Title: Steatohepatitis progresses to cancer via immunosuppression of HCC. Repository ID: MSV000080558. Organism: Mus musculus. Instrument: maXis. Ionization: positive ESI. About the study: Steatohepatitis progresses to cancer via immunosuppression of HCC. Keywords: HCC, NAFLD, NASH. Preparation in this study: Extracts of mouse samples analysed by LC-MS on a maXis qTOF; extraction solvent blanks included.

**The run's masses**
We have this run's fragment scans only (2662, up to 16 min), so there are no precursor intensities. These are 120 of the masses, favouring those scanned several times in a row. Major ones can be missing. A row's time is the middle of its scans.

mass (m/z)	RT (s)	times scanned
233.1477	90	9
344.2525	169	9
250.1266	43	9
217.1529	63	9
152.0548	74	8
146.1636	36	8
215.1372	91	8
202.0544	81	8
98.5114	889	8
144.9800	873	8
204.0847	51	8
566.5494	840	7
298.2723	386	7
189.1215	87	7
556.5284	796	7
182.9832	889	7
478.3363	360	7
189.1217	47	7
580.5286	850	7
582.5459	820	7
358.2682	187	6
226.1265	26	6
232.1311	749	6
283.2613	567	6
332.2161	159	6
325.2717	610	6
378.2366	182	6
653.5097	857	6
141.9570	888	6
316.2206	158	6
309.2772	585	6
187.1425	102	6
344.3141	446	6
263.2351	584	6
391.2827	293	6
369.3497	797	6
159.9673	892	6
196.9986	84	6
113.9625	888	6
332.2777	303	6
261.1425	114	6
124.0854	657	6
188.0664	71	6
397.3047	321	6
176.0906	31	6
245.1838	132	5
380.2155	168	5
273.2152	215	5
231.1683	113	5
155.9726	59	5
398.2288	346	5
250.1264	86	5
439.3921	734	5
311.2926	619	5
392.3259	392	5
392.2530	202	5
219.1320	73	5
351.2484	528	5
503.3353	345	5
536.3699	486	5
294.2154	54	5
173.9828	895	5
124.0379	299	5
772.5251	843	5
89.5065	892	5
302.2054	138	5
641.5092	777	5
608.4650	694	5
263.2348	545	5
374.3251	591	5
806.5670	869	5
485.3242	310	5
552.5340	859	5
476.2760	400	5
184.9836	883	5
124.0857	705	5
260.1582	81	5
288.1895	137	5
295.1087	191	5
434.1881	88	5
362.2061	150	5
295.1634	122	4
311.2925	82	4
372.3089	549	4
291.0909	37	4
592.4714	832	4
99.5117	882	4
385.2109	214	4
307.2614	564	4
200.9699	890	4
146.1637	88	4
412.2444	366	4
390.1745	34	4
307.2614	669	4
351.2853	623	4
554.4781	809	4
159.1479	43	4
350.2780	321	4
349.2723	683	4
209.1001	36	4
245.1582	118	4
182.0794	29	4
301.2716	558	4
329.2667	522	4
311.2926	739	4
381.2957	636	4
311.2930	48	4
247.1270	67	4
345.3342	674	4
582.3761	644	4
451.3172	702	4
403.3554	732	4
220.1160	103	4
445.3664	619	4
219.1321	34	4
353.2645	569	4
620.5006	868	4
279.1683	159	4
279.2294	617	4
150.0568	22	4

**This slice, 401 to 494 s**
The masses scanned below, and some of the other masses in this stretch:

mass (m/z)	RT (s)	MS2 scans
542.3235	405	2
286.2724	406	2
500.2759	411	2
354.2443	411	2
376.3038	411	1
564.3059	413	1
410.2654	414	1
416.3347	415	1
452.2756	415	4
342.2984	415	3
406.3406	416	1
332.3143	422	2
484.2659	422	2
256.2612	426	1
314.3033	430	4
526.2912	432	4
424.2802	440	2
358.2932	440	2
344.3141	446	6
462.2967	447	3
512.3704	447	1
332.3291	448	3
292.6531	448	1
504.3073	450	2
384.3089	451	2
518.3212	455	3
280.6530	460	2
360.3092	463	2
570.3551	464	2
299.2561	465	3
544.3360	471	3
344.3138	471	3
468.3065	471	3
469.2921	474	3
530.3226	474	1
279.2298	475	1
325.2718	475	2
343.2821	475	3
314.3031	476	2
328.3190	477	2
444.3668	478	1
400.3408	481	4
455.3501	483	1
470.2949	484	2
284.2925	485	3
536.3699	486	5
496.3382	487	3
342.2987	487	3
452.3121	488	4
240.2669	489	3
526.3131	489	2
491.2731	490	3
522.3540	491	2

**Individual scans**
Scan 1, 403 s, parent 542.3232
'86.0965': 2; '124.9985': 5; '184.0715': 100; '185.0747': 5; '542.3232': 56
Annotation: Likely the lipid LPC 20:5 (C28H48NO7P, [M+H]+).
Assigned peaks: m/z 542.3232 precursor; m/z 184.0715 C5H15NO4P+; m/z 124.9985 C2H6O4P+

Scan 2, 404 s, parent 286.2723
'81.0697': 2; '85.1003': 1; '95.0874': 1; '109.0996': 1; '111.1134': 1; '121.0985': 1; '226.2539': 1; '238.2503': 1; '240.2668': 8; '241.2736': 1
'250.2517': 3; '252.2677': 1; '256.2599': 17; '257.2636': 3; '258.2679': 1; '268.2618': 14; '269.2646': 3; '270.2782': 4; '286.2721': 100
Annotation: C17H36NO2+; most likely C17H35NO2 as [M+H]+. No structure assigned.
Ranked candidates for C17H35NO2 [M+H]+: 3-dehydro-15-methylhexadecasphinganine, CC(C)CCCCCCCCCCCC(=O)C(N)CO: 15%; 2-amino-1-hydroxyheptadecan-3-one, CCCCCCCCCCCCCCC(=O)C(N)CO: 7%; none of these: 78%
Assigned peaks: m/z 286.2721 precursor; m/z 268.2618 C17H34NO+ (H2O lost); m/z 256.2599 C16H34NO+ (CH2O lost); m/z 250.2517 C17H32N+ (2 H2O lost); m/z 240.2668 C16H34N+ (CH2O2 lost); m/z 238.2503 C16H32N+ (CH4O2 lost); m/z 109.0996 C8H13+; m/z 85.1003 C6H13+; m/z 81.0697 C6H9+

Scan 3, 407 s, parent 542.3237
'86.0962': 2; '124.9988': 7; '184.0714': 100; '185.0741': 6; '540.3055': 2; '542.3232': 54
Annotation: Likely the lipid LPC 20:5 (C28H48NO7P, [M+H]+).
Assigned peaks: m/z 542.3232 precursor; m/z 184.0714 C5H15NO4P+; m/z 124.9988 C2H6O4P+

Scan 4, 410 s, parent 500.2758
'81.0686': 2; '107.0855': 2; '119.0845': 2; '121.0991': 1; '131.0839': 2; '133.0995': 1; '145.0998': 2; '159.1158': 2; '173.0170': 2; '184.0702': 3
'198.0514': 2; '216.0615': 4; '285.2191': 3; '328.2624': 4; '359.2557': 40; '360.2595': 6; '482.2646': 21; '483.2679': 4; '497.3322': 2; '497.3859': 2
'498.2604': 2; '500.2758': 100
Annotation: Ion formula C25H43NO7P+; adduct and structure open. Class: Glycerophospholipids.
Assigned peaks: m/z 500.2758 precursor; m/z 482.2646 C25H41NO6P+ (H2O lost); m/z 359.2557 C23H35O3+; m/z 328.2624 C22H34NO+; m/z 285.2191 C20H29O+; m/z 184.0702 C5H15NO4P+; m/z 159.1158 C12H15+; m/z 145.0998 C11H13+; m/z 131.0839 C10H11+; m/z 119.0845 C9H11+; m/z 107.0855 C8H11+; m/z 81.0686 C6H9+

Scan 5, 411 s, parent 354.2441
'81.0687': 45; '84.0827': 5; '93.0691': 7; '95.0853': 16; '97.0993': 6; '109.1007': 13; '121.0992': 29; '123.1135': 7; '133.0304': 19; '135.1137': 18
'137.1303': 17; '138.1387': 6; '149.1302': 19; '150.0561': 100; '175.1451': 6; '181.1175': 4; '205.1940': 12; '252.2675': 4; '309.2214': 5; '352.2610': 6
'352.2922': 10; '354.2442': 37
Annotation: C20H36NO2S+; most likely C20H35NO2S as [M+H]+. No structure assigned.
Ranked candidates for C20H35NO2S [M+H]+: CSCCC(NCC=C(C)CCC=C(C)CCC=C(C)C)C(=O)O (in silico): 15%; CCOC(=O)NCCSCC=C(C)CCC=C(C)CCC=C(C)C: 6%; none of these: 79%
Assigned peaks: m/z 354.2442 precursor; m/z 309.2214 C19H33OS+ (CH3NO lost); m/z 252.2675 C17H34N+; m/z 205.1940 C15H25+; m/z 175.1451 C13H19+; m/z 150.0561 C5H12NO2S+; m/z 149.1302 C11H17+; m/z 137.1303 C10H17+; m/z 133.0304 C5H9O2S+; m/z 121.0992 C9H13+; m/z 109.1007 C8H13+; m/z 97.0993 C7H13+; m/z 95.0853 C7H11+; m/z 93.0691 C7H9+; m/z 81.0687 C6H9+

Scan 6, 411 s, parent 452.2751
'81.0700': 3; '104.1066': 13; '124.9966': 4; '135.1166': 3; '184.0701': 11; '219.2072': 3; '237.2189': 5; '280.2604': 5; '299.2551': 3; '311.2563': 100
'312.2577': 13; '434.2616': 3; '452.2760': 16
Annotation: Ion formula C21H43NO7P+; adduct and structure open.
Assigned peaks: m/z 452.2760 precursor; m/z 311.2563 C19H35O3+; m/z 280.2604 C18H34NO+; m/z 237.2189 C16H29O+; m/z 184.0701 C5H15NO4P+; m/z 104.1066 C5H14NO+

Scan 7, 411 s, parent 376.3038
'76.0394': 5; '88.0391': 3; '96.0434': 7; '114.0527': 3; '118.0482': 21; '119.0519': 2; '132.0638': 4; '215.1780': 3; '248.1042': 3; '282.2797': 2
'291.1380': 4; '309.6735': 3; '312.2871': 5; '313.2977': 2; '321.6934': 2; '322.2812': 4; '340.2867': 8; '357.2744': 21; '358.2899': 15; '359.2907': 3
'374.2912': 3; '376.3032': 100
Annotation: Precursor loses H2O to 358.2899, CH2O2 + H2O to 312.2871. By mass alone: 132.0638 C5H10NO3+, 118.0482 C4H8NO3+, 88.0391 C3H6NO2+, 76.0394 C2H6NO2+.

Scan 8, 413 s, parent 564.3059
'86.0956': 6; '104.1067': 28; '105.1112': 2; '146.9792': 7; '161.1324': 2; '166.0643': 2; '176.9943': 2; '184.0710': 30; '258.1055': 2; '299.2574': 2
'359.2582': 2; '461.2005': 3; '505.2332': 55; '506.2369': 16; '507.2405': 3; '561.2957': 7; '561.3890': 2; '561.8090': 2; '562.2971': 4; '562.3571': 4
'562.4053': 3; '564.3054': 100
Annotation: Tentatively the lipid LPC 20:5 (C28H48NO7P, [M+Na]+).
Assigned peaks: m/z 564.3054 precursor; m/z 505.2332 C25H39NaO7P+ (C3H9N lost); m/z 461.2005 C23H35NaO6P+; m/z 146.9792 C2H5NaO4P+; m/z 104.1067 C5H14NO+; m/z 86.0956 C5H12N+

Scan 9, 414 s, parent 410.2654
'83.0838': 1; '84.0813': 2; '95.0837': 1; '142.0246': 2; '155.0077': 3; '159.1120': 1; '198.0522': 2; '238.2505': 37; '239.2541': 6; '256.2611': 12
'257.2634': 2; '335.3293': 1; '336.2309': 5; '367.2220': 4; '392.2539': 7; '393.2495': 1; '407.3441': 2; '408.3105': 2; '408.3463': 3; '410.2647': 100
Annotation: Lipid LPE O-14:1 (C19H40NO6P, [M+H]+); chains and positions are not fixed.
Assigned peaks: m/z 410.2647 precursor; m/z 392.2539 C19H39NO5P+ (H2O lost); m/z 367.2220 C17H36O6P+ (C2H5N lost); m/z 256.2611 C16H34NO+; m/z 238.2505 C16H32N+; m/z 155.0077 C3H8O5P+; m/z 142.0246 C2H9NO4P+; m/z 84.0813 C5H10N+

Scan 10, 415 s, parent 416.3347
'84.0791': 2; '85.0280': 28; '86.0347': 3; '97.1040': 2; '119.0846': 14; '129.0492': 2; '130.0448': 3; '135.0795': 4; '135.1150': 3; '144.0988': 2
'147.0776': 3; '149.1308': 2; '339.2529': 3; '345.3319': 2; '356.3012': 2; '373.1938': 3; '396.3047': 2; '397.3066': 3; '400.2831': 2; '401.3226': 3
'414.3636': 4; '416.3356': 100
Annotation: CAR 16:0;O, C23H45NO5, [M+H]+; acylcarnitine by its class-specific fragments. The places of the oxygens and of any double bond are not determined.
Assigned peaks: m/z 416.3356 precursor; m/z 345.3319 C21H45O3+ (C2HNO2 lost); m/z 339.2529 C20H35O4+; m/z 149.1308 C11H17+; m/z 147.0776 C10H11O+; m/z 135.1150 C10H15+; m/z 135.0795 C9H11O+; m/z 119.0846 C9H11+; m/z 85.0280 C4H5O2+; m/z 84.0791 C5H10N+

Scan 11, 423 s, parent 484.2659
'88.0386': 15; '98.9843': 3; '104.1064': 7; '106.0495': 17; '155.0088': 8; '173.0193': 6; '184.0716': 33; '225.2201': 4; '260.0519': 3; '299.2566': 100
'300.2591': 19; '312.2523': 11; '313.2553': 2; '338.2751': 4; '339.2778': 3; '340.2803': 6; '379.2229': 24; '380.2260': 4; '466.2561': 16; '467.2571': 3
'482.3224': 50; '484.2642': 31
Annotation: Tentatively the lipid LPS 15:0 (C21H42NO9P, [M+H]+).
Assigned peaks: m/z 484.2642 precursor; m/z 466.2561 C21H41NO8P+ (H2O lost); m/z 379.2229 C18H36O6P+; m/z 340.2803 C20H38NO3+; m/z 312.2523 C18H34NO3+; m/z 299.2566 C18H35O3+; m/z 184.0716 C5H15NO4P+; m/z 173.0193 C3H10O6P+; m/z 155.0088 C3H8O5P+; m/z 106.0495 C3H8NO3+; m/z 104.1064 C5H14NO+; m/z 88.0386 C3H6NO2+

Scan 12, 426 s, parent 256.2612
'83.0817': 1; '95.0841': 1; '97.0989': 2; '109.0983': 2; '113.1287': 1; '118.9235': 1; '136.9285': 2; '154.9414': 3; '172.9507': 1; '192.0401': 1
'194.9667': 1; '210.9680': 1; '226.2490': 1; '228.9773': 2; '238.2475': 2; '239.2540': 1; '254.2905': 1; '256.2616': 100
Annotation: Precursor loses CH2O to 226.2490. By mass alone: 97.0989 C7H13+.

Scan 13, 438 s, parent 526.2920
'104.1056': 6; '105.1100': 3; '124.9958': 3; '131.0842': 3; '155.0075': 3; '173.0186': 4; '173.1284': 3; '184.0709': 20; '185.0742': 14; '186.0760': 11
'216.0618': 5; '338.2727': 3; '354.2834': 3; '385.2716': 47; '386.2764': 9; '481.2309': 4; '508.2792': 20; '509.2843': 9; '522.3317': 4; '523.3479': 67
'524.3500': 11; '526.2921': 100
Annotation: Ion formula probably C27H45NO7P+.
Assigned peaks: m/z 526.2921 precursor; m/z 508.2792 C27H43NO6P+ (H2O lost); m/z 481.2309 C25H38O7P+ (C2H7N lost); m/z 385.2716 C25H37O3+; m/z 186.0760 C8H12NO4+; m/z 184.0709 C5H15NO4P+; m/z 173.0186 C3H10O6P+; m/z 155.0075 C3H8O5P+; m/z 131.0842 C10H11+; m/z 104.1056 C5H14NO+

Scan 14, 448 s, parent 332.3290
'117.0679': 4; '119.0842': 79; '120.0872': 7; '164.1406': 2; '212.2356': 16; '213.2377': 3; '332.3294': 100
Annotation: Likely dodecyl-[(4-ethylphenyl)methyl]-dimethylazanium, CCCCCCCCCCCC[N+](C)(C)Cc1ccc(CC)cc1 or a close isomer (C23H42N, [M]+).
Assigned peaks: m/z 332.3294 precursor; m/z 212.2356 C14H30N+; m/z 119.0842 C9H11+; m/z 117.0679 C9H9+

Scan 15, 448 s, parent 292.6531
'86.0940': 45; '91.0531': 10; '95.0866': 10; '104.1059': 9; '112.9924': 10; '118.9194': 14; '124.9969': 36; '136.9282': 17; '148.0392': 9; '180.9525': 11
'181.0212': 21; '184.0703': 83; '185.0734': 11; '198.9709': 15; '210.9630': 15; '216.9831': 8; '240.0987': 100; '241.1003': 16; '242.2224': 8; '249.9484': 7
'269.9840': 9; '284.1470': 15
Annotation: By mass alone: 86.0940 C5H12N+. Possible markers: 86.0940 (leucine or isoleucine immonium).

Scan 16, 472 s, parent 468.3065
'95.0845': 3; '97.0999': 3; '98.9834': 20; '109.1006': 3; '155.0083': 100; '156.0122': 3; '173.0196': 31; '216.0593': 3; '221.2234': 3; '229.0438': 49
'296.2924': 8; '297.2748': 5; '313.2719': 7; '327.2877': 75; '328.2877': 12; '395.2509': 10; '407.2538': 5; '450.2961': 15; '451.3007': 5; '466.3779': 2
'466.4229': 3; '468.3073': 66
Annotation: Lipid: LPE 17:0 (C22H46NO7P, [M+H]+).
Assigned peaks: m/z 468.3073 precursor; m/z 450.2961 C22H45NO6P+ (H2O lost); m/z 407.2538 C20H40O6P+ (C2H7NO lost); m/z 395.2509 C19H40O6P+ (C3H7NO lost); m/z 327.2877 C20H39O3+; m/z 313.2719 C19H37O3+; m/z 297.2748 C19H37O2+; m/z 296.2924 C19H38NO+; m/z 229.0438 C6H14O7P+; m/z 173.0196 C3H10O6P+; m/z 155.0083 C3H8O5P+; m/z 98.9834 H4O4P+

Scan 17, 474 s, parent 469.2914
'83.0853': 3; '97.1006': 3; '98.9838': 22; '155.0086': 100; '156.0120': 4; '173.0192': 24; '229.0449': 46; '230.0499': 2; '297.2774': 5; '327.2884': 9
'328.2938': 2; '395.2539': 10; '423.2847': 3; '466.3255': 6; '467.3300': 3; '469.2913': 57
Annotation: Lipid LPG O-16:1 (C22H45O8P, [M+H]+); chains and positions are not fixed.
Assigned peaks: m/z 469.2913 precursor; m/z 395.2539 C19H40O6P+ (C3H6O2 lost); m/z 327.2884 C20H39O3+; m/z 297.2774 C19H37O2+; m/z 229.0449 C6H14O7P+; m/z 173.0192 C3H10O6P+; m/z 155.0086 C3H8O5P+; m/z 98.9838 H4O4P+

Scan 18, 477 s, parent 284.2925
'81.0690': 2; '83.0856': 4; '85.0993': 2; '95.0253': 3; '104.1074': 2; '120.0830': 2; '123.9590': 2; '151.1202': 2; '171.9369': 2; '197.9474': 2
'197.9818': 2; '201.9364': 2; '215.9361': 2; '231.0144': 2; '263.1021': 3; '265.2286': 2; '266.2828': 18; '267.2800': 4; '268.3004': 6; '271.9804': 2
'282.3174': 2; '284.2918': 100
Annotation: Ion formula C18H38NO+; adduct and structure open.

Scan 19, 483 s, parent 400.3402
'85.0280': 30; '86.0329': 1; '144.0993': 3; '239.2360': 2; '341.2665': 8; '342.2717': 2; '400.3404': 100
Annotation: acylcarnitine; CAR 16:0; C23H45NO4; [M+H]+.
Assigned peaks: m/z 400.3404 precursor; m/z 341.2665 C20H37O4+ (C3H9N lost); m/z 239.2360 C16H31O+; m/z 144.0993 C7H14NO2+; m/z 85.0280 C4H5O2+

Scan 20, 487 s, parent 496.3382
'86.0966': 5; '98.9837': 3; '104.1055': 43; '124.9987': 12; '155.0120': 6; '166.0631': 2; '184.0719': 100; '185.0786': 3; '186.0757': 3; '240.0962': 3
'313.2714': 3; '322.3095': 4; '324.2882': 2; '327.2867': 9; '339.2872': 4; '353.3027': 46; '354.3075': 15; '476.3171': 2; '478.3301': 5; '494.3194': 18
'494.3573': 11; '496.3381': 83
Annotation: Lipid: LPC 16:0 (C24H50NO7P, [M+H]+).
Assigned peaks: m/z 496.3381 precursor; m/z 478.3301 C24H49NO6P+ (H2O lost); m/z 353.3027 C22H41O3+; m/z 327.2867 C20H39O3+; m/z 184.0719 C5H15NO4P+; m/z 124.9987 C2H6O4P+; m/z 104.1055 C5H14NO+; m/z 86.0966 C5H12N+

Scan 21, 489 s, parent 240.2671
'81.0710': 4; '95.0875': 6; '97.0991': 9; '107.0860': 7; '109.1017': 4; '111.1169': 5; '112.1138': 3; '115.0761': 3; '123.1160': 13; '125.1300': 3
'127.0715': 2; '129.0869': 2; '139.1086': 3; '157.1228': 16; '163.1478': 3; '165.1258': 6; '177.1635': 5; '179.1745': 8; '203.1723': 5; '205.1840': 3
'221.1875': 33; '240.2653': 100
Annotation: By mass alone: 125.1300 C9H17+, 111.1169 C8H15+, 97.0991 C7H13+.

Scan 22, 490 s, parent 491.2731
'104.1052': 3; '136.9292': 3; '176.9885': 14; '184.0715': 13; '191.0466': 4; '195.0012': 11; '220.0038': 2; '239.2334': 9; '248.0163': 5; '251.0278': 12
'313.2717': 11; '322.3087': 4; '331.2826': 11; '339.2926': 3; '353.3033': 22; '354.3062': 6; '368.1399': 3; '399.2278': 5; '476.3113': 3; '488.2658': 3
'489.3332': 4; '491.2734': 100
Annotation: By mass alone: 104.1052 C5H14NO+.

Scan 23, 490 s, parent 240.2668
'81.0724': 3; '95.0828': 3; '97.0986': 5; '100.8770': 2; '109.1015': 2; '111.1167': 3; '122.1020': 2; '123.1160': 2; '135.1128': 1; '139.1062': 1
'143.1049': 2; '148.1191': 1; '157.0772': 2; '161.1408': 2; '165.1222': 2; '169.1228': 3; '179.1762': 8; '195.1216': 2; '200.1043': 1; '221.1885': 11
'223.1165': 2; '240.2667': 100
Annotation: Ion formula probably C16H34N+. Possibly formed in the source.

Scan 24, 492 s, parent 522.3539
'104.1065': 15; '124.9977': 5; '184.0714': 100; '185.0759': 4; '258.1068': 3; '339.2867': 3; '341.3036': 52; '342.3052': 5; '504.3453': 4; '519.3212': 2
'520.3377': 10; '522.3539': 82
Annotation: [M+H]+ of LPC 18:1, C26H52NO7P (rule-based lipid annotation). The chain is known only by its carbons and double bonds.
Assigned peaks: m/z 522.3539 precursor; m/z 341.3036 C21H41O3+; m/z 184.0714 C5H15NO4P+; m/z 124.9977 C2H6O4P+; m/z 104.1065 C5H14NO+

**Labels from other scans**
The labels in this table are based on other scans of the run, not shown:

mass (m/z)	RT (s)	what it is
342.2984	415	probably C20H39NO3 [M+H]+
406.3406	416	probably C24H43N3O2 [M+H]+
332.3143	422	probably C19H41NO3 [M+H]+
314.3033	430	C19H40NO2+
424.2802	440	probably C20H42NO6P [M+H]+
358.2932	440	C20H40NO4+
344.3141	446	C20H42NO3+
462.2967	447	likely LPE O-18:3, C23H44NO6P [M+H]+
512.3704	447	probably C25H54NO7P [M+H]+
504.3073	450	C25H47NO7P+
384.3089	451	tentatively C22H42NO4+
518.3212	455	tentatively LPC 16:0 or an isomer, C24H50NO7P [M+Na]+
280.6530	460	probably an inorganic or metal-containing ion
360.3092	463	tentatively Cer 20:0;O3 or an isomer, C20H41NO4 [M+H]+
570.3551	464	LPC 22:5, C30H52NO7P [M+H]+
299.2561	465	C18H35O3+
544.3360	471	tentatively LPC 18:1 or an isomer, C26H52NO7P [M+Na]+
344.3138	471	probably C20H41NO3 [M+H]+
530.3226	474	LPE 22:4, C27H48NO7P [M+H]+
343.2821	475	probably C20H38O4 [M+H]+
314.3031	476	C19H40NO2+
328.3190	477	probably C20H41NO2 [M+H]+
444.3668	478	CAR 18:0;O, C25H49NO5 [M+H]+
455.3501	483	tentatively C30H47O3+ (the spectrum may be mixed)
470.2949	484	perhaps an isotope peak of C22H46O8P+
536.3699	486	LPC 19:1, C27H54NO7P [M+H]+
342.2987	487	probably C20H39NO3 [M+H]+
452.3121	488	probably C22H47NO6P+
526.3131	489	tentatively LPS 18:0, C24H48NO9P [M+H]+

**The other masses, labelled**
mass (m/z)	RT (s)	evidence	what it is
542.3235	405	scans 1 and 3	likely LPC 20:5, C28H48NO7P [M+H]+
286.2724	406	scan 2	probably C17H35NO2 [M+H]+
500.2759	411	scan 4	C25H43NO7P+
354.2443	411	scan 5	probably C20H35NO2S [M+H]+
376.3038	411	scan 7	not assigned
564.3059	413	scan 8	tentatively LPC 20:5, C28H48NO7P [M+Na]+
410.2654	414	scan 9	LPE O-14:1, C19H40NO6P [M+H]+
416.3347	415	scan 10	CAR 16:0;O, C23H45NO5 [M+H]+
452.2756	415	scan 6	C21H43NO7P+
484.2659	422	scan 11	tentatively LPS 15:0, C21H42NO9P [M+H]+
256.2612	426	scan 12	not assigned
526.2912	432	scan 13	tentatively C27H45NO7P+
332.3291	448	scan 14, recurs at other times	likely dodecyl-[(4-ethylphenyl)methyl]-dimethylazanium or an isomer, C23H42N [M]+, usually a lab contaminant (perhaps background, or a peak's tail)
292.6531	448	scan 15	not assigned
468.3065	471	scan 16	LPE 17:0, C22H46NO7P [M+H]+
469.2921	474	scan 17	LPG O-16:1, C22H45O8P [M+H]+
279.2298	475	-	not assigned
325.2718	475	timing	probably [M+H-H2O]+ of the molecule that gives 343.2821 (C20H38O4)
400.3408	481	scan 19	CAR 16:0, C23H45NO4 [M+H]+
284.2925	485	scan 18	probably C18H38NO+
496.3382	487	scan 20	LPC 16:0, C24H50NO7P [M+H]+
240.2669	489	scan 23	tentatively C16H34N+
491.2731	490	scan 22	not assigned
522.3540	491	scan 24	LPC 18:1, C26H52NO7P [M+H]+

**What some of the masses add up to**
- At 475 s, 2 masses probably come from one molecule, C20H38O4: 343.2821 [M+H]+ and 325.2718 [M+H-H2O]+.